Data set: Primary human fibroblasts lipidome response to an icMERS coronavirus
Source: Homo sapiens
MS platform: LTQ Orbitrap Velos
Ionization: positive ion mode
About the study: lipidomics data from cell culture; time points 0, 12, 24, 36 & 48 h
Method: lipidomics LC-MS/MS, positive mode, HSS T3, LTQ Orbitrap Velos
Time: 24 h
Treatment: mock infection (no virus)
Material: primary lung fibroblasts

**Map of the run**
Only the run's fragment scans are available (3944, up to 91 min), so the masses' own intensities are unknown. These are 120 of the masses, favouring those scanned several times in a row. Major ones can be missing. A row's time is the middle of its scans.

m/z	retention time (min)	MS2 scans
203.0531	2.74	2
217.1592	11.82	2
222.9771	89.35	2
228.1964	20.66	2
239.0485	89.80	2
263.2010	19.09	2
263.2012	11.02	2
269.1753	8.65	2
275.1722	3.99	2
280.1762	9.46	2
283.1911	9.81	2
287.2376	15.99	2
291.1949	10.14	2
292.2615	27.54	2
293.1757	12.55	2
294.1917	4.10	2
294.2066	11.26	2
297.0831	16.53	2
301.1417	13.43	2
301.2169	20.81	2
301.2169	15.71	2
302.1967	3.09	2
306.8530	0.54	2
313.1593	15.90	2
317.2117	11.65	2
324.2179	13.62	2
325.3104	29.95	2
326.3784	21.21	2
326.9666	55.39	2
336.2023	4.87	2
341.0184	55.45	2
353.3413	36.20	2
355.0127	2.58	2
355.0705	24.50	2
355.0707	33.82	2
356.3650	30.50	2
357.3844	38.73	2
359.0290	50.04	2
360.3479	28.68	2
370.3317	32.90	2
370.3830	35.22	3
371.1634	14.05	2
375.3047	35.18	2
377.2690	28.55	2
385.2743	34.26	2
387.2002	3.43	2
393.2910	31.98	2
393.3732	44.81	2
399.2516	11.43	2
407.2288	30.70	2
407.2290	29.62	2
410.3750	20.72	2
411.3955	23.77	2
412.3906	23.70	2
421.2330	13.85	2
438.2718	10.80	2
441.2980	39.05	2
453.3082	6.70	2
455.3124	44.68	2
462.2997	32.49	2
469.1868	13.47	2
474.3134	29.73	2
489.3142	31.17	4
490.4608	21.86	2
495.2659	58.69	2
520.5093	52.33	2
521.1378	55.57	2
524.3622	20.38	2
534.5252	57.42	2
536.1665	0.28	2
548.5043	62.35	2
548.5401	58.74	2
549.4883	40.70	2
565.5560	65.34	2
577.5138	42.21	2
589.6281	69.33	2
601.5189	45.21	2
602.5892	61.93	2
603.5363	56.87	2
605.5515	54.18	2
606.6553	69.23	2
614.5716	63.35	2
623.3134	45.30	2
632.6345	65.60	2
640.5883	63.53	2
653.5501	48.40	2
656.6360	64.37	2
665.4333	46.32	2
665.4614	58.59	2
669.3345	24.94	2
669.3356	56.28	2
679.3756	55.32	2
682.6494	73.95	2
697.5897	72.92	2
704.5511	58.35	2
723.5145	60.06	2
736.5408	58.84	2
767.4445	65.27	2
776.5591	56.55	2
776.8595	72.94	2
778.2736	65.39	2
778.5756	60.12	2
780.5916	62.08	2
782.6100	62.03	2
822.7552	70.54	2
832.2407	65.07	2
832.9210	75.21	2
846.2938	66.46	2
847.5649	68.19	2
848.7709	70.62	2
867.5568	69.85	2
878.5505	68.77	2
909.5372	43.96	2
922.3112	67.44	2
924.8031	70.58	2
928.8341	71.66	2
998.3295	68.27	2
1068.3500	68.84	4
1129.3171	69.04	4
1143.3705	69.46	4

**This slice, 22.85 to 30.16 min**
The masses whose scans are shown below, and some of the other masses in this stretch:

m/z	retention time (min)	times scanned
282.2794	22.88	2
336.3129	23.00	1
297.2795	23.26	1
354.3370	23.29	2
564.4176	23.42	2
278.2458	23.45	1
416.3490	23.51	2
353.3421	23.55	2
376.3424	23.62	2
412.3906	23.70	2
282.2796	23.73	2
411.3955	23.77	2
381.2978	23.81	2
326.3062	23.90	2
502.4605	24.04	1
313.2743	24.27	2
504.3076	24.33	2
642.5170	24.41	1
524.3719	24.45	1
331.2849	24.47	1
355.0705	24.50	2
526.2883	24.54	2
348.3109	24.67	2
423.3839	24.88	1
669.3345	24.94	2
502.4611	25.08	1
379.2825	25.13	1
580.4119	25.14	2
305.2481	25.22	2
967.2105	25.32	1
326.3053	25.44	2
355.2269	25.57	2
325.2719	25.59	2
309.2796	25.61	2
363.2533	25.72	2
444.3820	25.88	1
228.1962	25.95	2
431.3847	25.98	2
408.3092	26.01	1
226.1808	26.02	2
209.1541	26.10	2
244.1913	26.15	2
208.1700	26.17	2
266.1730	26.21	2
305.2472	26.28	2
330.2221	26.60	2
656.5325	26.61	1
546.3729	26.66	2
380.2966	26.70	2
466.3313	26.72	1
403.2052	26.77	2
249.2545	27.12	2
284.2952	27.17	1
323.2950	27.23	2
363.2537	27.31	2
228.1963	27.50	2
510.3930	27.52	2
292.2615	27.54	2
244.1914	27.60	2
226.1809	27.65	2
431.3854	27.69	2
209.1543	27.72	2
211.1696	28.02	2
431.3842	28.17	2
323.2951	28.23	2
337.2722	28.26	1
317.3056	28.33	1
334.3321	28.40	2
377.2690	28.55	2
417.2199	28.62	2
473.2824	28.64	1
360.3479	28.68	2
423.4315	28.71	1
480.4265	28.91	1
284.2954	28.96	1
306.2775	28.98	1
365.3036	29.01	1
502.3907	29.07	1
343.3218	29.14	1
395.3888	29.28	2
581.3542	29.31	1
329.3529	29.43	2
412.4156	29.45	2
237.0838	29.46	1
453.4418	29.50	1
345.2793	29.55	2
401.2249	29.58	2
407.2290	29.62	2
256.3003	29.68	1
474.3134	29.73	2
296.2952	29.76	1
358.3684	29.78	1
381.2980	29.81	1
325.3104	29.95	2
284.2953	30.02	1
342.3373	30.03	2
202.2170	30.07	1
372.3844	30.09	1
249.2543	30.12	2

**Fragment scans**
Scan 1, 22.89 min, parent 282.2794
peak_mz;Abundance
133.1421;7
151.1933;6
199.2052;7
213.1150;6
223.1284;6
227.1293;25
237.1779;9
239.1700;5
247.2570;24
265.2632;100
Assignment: Ion formula probably C18H36NO+. Some main peaks are unassigned, so the spectrum may be mixed.

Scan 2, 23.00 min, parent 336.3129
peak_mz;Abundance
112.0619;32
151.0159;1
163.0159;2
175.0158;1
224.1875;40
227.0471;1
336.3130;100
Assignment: Ion C19H38N5+, likely [M+H]+ of C19H37N5; structure open. (p = 0.98).
Possible structures for C19H37N5 [M+H]+ (probability): CC(C)(C)CC(C)(C)Nc1ncnc(NC(C)(C)CC(C)(C)C)n1, p=49%; 2-N,4-N-bis(2-ethylhexyl)-1,3,5-triazine-2,4-diamine, CCCCC(CC)CNc1ncnc(NCC(CC)CCCC)n1, p=6%; CCC(C)(C)C(C)(C)Nc1ncnc(NC(C)(C)C(C)(C)CC)n1, p=5%; none of these, p=40%
Peak assignments: 224.1875 = C11H22N5+; 336.3130 = C19H38N5+ (precursor)

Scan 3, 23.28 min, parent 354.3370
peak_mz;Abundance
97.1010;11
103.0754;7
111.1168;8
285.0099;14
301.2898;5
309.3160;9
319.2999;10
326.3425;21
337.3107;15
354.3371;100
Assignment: Ion formula C22H44NO2+; adduct and structure open. (p = 0.99).
Peak assignments: 97.1010 = C7H13+; 103.0754 = C5H11O2+; 111.1168 = C8H15+; 301.2898 = C22H37+; 309.3160 = C21H41O+; 319.2999 = C22H39O+; 326.3425 = C21H44NO+; 337.3107 = C22H41O2+; 354.3371 = C22H44NO2+ (precursor)

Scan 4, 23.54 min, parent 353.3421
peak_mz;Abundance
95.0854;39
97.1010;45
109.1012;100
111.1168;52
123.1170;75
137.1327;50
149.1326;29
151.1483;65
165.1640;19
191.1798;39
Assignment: Ion C23H45O2+, likely [M+H]+ of C23H44O2; structure open. (p = 0.93).
Peak assignments: 95.0854 = C7H11+; 97.1010 = C7H13+; 109.1012 = C8H13+; 111.1168 = C8H15+; 123.1170 = C9H15+; 137.1327 = C10H17+; 149.1326 = C11H17+; 151.1483 = C11H19+; 165.1640 = C12H21+; 191.1798 = C14H23+

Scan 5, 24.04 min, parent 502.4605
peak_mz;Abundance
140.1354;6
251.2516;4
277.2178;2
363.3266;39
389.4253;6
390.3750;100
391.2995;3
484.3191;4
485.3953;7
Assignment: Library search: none. Tentative formulas, best first: C33H60NO2+ 0.44.

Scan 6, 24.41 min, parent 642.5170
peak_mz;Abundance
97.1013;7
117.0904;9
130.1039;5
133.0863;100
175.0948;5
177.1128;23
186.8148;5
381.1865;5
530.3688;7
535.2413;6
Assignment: Ion C33H72NO10+, likely [M+NH4]+ of C33H68O10; structure open. (p = 0.96). Likely class: Organooxygen compounds.
Peak assignments: 97.1013 = C7H13+; 117.0904 = C6H13O2+; 133.0863 = C6H13O3+; 177.1128 = C8H17O4+

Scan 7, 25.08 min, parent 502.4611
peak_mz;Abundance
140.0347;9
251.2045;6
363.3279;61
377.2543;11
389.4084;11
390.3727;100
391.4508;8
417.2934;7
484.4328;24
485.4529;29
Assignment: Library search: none. Tentative formulas, best first: C33H60NO2+ 0.22. Fragments with one fitting formula: 140.0347 C6H6NO3+.

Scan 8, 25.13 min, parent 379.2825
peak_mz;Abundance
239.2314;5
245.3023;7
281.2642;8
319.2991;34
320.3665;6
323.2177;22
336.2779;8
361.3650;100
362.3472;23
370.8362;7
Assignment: Ion formula C21H40NaO4+; adduct and structure open. Another ion of the same compound would help confirm this. Some main peaks are unassigned, so the spectrum may be mixed.

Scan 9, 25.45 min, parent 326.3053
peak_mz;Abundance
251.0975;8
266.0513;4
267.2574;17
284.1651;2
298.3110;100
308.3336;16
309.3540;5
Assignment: Ion formula C20H40NO2+; adduct and structure open. (p = 0.99).
Peak assignments: 298.3110 = C19H40NO+

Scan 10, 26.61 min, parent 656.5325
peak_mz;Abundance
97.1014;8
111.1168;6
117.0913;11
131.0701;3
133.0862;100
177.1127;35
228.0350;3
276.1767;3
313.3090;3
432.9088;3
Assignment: Ion C34H74NO10+, likely [M+NH4]+ of C34H70O10; structure open. (p = 0.98). Likely class: Organooxygen compounds.
Possible structures for C34H70O10 [M+NH4]+ (probability): CCCCCCCCCCCCCCCCOCCOCCOCCOCCOCCOCCOCCOCCOCCO, p=57%; none of these, p=43%
Peak assignments: 97.1014 = C7H13+; 111.1168 = C8H15+; 117.0913 = C6H13O2+

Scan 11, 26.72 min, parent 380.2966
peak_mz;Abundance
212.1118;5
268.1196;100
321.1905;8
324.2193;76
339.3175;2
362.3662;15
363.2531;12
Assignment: Ion formula C26H38NO+; adduct and structure open. A better scan would help confirm this. Some main peaks are unassigned, so the spectrum may be mixed.

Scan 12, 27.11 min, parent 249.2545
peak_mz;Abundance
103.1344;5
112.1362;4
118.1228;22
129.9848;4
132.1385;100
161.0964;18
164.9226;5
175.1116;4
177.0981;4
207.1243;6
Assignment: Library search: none. Formula: undetermined. Fragments with one fitting formula: 132.1385 C7H18NO+, 118.1228 C6H16NO+.

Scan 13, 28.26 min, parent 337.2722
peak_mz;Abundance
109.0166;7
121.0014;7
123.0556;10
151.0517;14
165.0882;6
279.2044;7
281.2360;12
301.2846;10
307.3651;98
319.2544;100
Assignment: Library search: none. Formula: undetermined. Fragments with one fitting formula: 123.0556 C6H7N2O+.

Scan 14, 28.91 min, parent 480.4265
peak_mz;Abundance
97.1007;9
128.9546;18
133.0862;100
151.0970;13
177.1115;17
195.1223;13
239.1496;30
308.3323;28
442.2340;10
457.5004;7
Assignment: Ion formula probably C26H58NO6+. A better scan would help confirm this. (p = 0.73).
Possible structures for C26H54O6 [M+NH4]+ (probability): 2-[2-[2-[2-(2-hexadecoxyethoxy)ethoxy]ethoxy]ethoxy]ethanol, CCCCCCCCCCCCCCCCOCCOCCOCCOCCOCCO, p=21%; none of these, p=79%
Peak assignments: 97.1007 = C7H13+; 151.0970 = C6H15O4+; 195.1223 = C8H19O5+; 239.1496 = C10H23O6+

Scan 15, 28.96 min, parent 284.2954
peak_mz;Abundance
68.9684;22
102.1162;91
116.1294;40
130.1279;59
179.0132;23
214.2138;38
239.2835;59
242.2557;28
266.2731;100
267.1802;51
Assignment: Ion formula probably C18H38NO+.

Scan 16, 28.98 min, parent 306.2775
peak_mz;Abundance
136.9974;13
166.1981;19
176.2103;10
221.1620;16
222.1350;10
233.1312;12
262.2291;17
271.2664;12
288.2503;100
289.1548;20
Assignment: Ion formula probably C18H37NNaO+. Another ion of the same compound would help confirm this. Some main peaks are unassigned, so the spectrum may be mixed.

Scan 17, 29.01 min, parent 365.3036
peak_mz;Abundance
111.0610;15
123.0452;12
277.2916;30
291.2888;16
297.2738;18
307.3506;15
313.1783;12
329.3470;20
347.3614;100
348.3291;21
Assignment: Ion formula probably C21H42NaO3+. Another ion of the same compound would help confirm this. Some main peaks are unassigned, so the spectrum may be mixed.

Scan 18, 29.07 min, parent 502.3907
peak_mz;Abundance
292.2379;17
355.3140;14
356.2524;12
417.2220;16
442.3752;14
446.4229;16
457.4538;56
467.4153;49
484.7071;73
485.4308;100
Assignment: Ion formula probably C31H52NO4+. A better scan would help confirm this. Some main peaks are unassigned, so the spectrum may be mixed.

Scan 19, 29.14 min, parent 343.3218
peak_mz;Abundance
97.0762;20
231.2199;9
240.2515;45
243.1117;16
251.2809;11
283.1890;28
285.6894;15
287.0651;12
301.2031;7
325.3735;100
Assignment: Ion formula probably C21H43O3+. A better scan would help confirm this. Some main peaks are unassigned, so the spectrum may be mixed.

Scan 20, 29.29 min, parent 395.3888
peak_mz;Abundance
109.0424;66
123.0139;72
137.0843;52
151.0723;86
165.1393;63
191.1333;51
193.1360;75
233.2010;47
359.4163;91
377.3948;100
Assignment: Ion formula C26H51O2+; adduct and structure open. A better scan would help confirm this. Some main peaks are unassigned, so the spectrum may be mixed.

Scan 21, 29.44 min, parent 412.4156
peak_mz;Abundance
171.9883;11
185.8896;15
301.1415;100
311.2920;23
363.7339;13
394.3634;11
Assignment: Ion formula probably C26H54NO2+.

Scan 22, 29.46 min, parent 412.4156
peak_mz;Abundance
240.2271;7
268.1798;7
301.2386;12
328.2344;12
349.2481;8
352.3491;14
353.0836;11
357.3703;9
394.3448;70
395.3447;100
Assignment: Ion formula probably C26H54NO2+. Some main peaks are unassigned, so the spectrum may be mixed.

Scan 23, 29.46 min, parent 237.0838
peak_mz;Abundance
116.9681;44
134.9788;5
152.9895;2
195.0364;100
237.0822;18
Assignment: Reads as inorganic or metal-containing ion. (p = 0.93)

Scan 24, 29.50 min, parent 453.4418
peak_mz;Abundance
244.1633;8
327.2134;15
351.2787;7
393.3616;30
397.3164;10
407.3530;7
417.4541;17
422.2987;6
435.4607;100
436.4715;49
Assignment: Ion formula probably C28H57N2O2+. A better scan would help confirm this. Some main peaks are unassigned, so the spectrum may be mixed.

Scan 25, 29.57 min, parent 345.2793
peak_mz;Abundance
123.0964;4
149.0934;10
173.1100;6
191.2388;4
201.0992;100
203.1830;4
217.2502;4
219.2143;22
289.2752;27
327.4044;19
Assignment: Ion formula C23H37O2+; adduct and structure open. A better scan would help confirm this. Some main peaks are unassigned, so the spectrum may be mixed.

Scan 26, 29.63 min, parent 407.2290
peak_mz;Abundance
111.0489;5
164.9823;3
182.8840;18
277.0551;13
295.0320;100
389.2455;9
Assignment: Ion formula C20H39O4S2+; adduct and structure open. A better scan would help confirm this. Some main peaks are unassigned, so the spectrum may be mixed.

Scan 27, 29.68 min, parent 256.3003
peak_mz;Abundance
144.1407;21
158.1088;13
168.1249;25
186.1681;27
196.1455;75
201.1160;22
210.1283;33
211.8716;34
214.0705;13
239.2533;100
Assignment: Ion formula probably C17H38N+. Some main peaks are unassigned, so the spectrum may be mixed.

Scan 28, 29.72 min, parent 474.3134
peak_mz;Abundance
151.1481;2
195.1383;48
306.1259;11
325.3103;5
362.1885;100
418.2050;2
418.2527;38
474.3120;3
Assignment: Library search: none. Tentative formulas, best first: C28H45NO3P+ 0.22.

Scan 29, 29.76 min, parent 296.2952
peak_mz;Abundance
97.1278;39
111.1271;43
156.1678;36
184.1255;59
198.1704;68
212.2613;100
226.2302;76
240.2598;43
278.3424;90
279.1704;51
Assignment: Ion formula probably C19H38NO+. Some main peaks are unassigned, so the spectrum may be mixed.

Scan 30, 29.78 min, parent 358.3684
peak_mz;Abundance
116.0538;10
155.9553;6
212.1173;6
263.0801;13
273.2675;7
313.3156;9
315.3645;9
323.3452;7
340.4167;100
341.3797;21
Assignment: Ion formula probably C22H48NO2+. Some main peaks are unassigned, so the spectrum may be mixed.

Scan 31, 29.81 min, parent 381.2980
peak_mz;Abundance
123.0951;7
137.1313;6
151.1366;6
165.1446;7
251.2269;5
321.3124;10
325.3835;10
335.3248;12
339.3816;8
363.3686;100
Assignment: Ion formula probably C21H42NaO4+. Another ion of the same compound would help confirm this. Some main peaks are unassigned, so the spectrum may be mixed.

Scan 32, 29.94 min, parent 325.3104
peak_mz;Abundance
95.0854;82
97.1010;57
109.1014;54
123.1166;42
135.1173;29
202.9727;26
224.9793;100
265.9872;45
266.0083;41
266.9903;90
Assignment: Ion formula C21H41O2+; adduct and structure open. A better scan would help confirm this.

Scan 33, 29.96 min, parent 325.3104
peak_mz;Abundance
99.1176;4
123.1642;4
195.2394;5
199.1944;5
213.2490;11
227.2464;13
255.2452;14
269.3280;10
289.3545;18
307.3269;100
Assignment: Ion formula C21H41O2+; adduct and structure open. A better scan would help confirm this. Some main peaks are unassigned, so the spectrum may be mixed.

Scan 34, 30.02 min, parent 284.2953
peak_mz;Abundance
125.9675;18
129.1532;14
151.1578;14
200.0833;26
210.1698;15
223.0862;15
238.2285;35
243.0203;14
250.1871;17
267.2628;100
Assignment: Ion formula probably C18H38NO+. Some main peaks are unassigned, so the spectrum may be mixed.

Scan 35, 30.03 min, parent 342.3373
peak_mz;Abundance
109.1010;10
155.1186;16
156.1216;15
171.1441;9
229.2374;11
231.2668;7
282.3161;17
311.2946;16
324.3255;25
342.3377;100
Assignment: Ion C21H44NO2+, likely [M+H]+ of C21H43NO2; structure open.

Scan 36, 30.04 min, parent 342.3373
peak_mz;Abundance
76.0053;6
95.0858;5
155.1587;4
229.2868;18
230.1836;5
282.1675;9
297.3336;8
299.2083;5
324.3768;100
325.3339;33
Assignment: Ion formula probably C21H44NO2+. Some main peaks are unassigned, so the spectrum may be mixed.

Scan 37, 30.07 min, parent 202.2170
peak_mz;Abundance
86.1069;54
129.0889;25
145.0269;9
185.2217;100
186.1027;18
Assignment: Ion formula probably C12H28NO+. Some main peaks are unassigned, so the spectrum may be mixed.

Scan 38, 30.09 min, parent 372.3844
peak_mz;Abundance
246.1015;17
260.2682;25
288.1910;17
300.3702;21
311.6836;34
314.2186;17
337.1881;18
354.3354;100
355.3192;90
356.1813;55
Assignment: Ion formula probably C23H50NO2+. Some main peaks are unassigned, so the spectrum may be mixed.

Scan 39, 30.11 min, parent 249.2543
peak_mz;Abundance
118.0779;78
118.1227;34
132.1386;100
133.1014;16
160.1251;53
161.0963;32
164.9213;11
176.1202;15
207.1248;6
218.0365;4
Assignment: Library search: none. Formula: undetermined. Fragments with one fitting formula: 132.1386 C7H18NO+, 118.1227 C6H16NO+.

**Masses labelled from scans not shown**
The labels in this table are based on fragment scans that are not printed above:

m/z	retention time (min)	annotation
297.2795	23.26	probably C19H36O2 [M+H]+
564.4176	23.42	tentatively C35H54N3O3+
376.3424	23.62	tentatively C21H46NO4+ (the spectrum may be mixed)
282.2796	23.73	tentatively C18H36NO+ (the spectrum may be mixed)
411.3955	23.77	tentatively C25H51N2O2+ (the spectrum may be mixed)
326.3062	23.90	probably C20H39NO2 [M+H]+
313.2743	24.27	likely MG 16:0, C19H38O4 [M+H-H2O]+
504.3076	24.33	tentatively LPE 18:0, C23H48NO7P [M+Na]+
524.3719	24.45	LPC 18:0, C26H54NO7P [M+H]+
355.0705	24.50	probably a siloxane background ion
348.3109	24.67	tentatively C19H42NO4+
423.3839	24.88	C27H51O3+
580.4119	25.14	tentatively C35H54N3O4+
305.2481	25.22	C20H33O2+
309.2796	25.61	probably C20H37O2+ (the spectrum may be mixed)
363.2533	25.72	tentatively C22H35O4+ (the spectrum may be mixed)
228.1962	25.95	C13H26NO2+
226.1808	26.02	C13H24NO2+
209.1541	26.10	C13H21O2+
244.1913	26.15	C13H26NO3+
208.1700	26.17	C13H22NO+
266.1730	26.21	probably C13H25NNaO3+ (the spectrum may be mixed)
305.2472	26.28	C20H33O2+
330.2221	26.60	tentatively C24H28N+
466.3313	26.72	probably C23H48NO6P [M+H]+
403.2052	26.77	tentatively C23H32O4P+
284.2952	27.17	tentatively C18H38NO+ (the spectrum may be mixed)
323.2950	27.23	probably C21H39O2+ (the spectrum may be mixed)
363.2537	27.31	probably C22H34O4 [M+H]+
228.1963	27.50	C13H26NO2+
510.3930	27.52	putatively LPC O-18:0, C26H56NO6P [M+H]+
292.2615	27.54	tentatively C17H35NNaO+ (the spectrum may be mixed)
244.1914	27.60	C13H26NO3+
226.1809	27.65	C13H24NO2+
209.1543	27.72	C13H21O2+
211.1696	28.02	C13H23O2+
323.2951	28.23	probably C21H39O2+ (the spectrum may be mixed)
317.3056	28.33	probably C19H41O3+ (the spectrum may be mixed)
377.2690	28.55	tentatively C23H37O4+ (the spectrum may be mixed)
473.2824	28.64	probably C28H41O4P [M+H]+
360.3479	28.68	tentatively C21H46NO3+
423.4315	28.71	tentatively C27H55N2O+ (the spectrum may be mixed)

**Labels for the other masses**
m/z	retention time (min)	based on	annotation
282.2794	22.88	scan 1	tentatively C18H36NO+ (the spectrum may be mixed)
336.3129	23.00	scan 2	probably C19H37N5 [M+H]+
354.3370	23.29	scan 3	C22H44NO2+
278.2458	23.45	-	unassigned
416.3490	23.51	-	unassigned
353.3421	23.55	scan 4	probably C23H44O2 [M+H]+
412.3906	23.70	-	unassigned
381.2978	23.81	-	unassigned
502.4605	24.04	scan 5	unassigned
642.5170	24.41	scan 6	probably C33H68O10 [M+NH4]+
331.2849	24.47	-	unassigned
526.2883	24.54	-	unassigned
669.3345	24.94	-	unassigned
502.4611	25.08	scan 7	unassigned
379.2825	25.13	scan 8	probably C21H40NaO4+ (the spectrum may be mixed)
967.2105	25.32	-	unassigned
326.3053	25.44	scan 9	C20H40NO2+
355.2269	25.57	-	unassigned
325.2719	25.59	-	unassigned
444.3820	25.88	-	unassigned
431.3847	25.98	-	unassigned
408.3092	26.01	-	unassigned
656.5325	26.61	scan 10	probably C34H70O10 [M+NH4]+
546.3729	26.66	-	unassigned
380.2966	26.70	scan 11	probably C26H38NO+ (the spectrum may be mixed)
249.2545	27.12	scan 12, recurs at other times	unassigned (perhaps background, or a peak's tail)
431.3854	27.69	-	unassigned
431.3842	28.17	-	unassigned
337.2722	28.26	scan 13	unassigned
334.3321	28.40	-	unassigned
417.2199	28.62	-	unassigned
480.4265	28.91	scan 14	tentatively C26H58NO6+
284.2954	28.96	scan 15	tentatively C18H38NO+
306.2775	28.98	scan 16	tentatively C18H37NNaO+ (the spectrum may be mixed)
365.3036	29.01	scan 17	tentatively C21H42NaO3+ (the spectrum may be mixed)
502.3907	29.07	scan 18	tentatively C31H52NO4+ (the spectrum may be mixed)
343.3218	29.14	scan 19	tentatively C21H43O3+ (the spectrum may be mixed)
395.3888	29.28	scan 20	probably C26H51O2+ (the spectrum may be mixed)
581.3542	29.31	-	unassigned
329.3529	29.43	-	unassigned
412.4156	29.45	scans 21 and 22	tentatively C26H54NO2+
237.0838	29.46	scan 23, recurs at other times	probably an inorganic or metal-containing ion (perhaps background, or a peak's tail)
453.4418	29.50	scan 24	tentatively C28H57N2O2+ (the spectrum may be mixed)
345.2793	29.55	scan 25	probably C23H37O2+ (the spectrum may be mixed)
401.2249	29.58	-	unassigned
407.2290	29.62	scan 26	probably C20H39O4S2+ (the spectrum may be mixed)
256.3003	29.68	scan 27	tentatively C17H38N+ (the spectrum may be mixed)
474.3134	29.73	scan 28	unassigned
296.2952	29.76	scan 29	tentatively C19H38NO+ (the spectrum may be mixed)
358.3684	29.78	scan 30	tentatively C22H48NO2+ (the spectrum may be mixed)
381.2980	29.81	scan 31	tentatively C21H42NaO4+ (the spectrum may be mixed)
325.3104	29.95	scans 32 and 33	probably C21H41O2+
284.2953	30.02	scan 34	tentatively C18H38NO+ (the spectrum may be mixed)
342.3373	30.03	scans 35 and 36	probably C21H43NO2 [M+H]+
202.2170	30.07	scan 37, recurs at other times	tentatively C12H28NO+ (the spectrum may be mixed) (perhaps background, or a peak's tail)
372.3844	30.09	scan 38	tentatively C23H50NO2+ (the spectrum may be mixed)
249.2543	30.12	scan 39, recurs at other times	unassigned (perhaps background, or a peak's tail)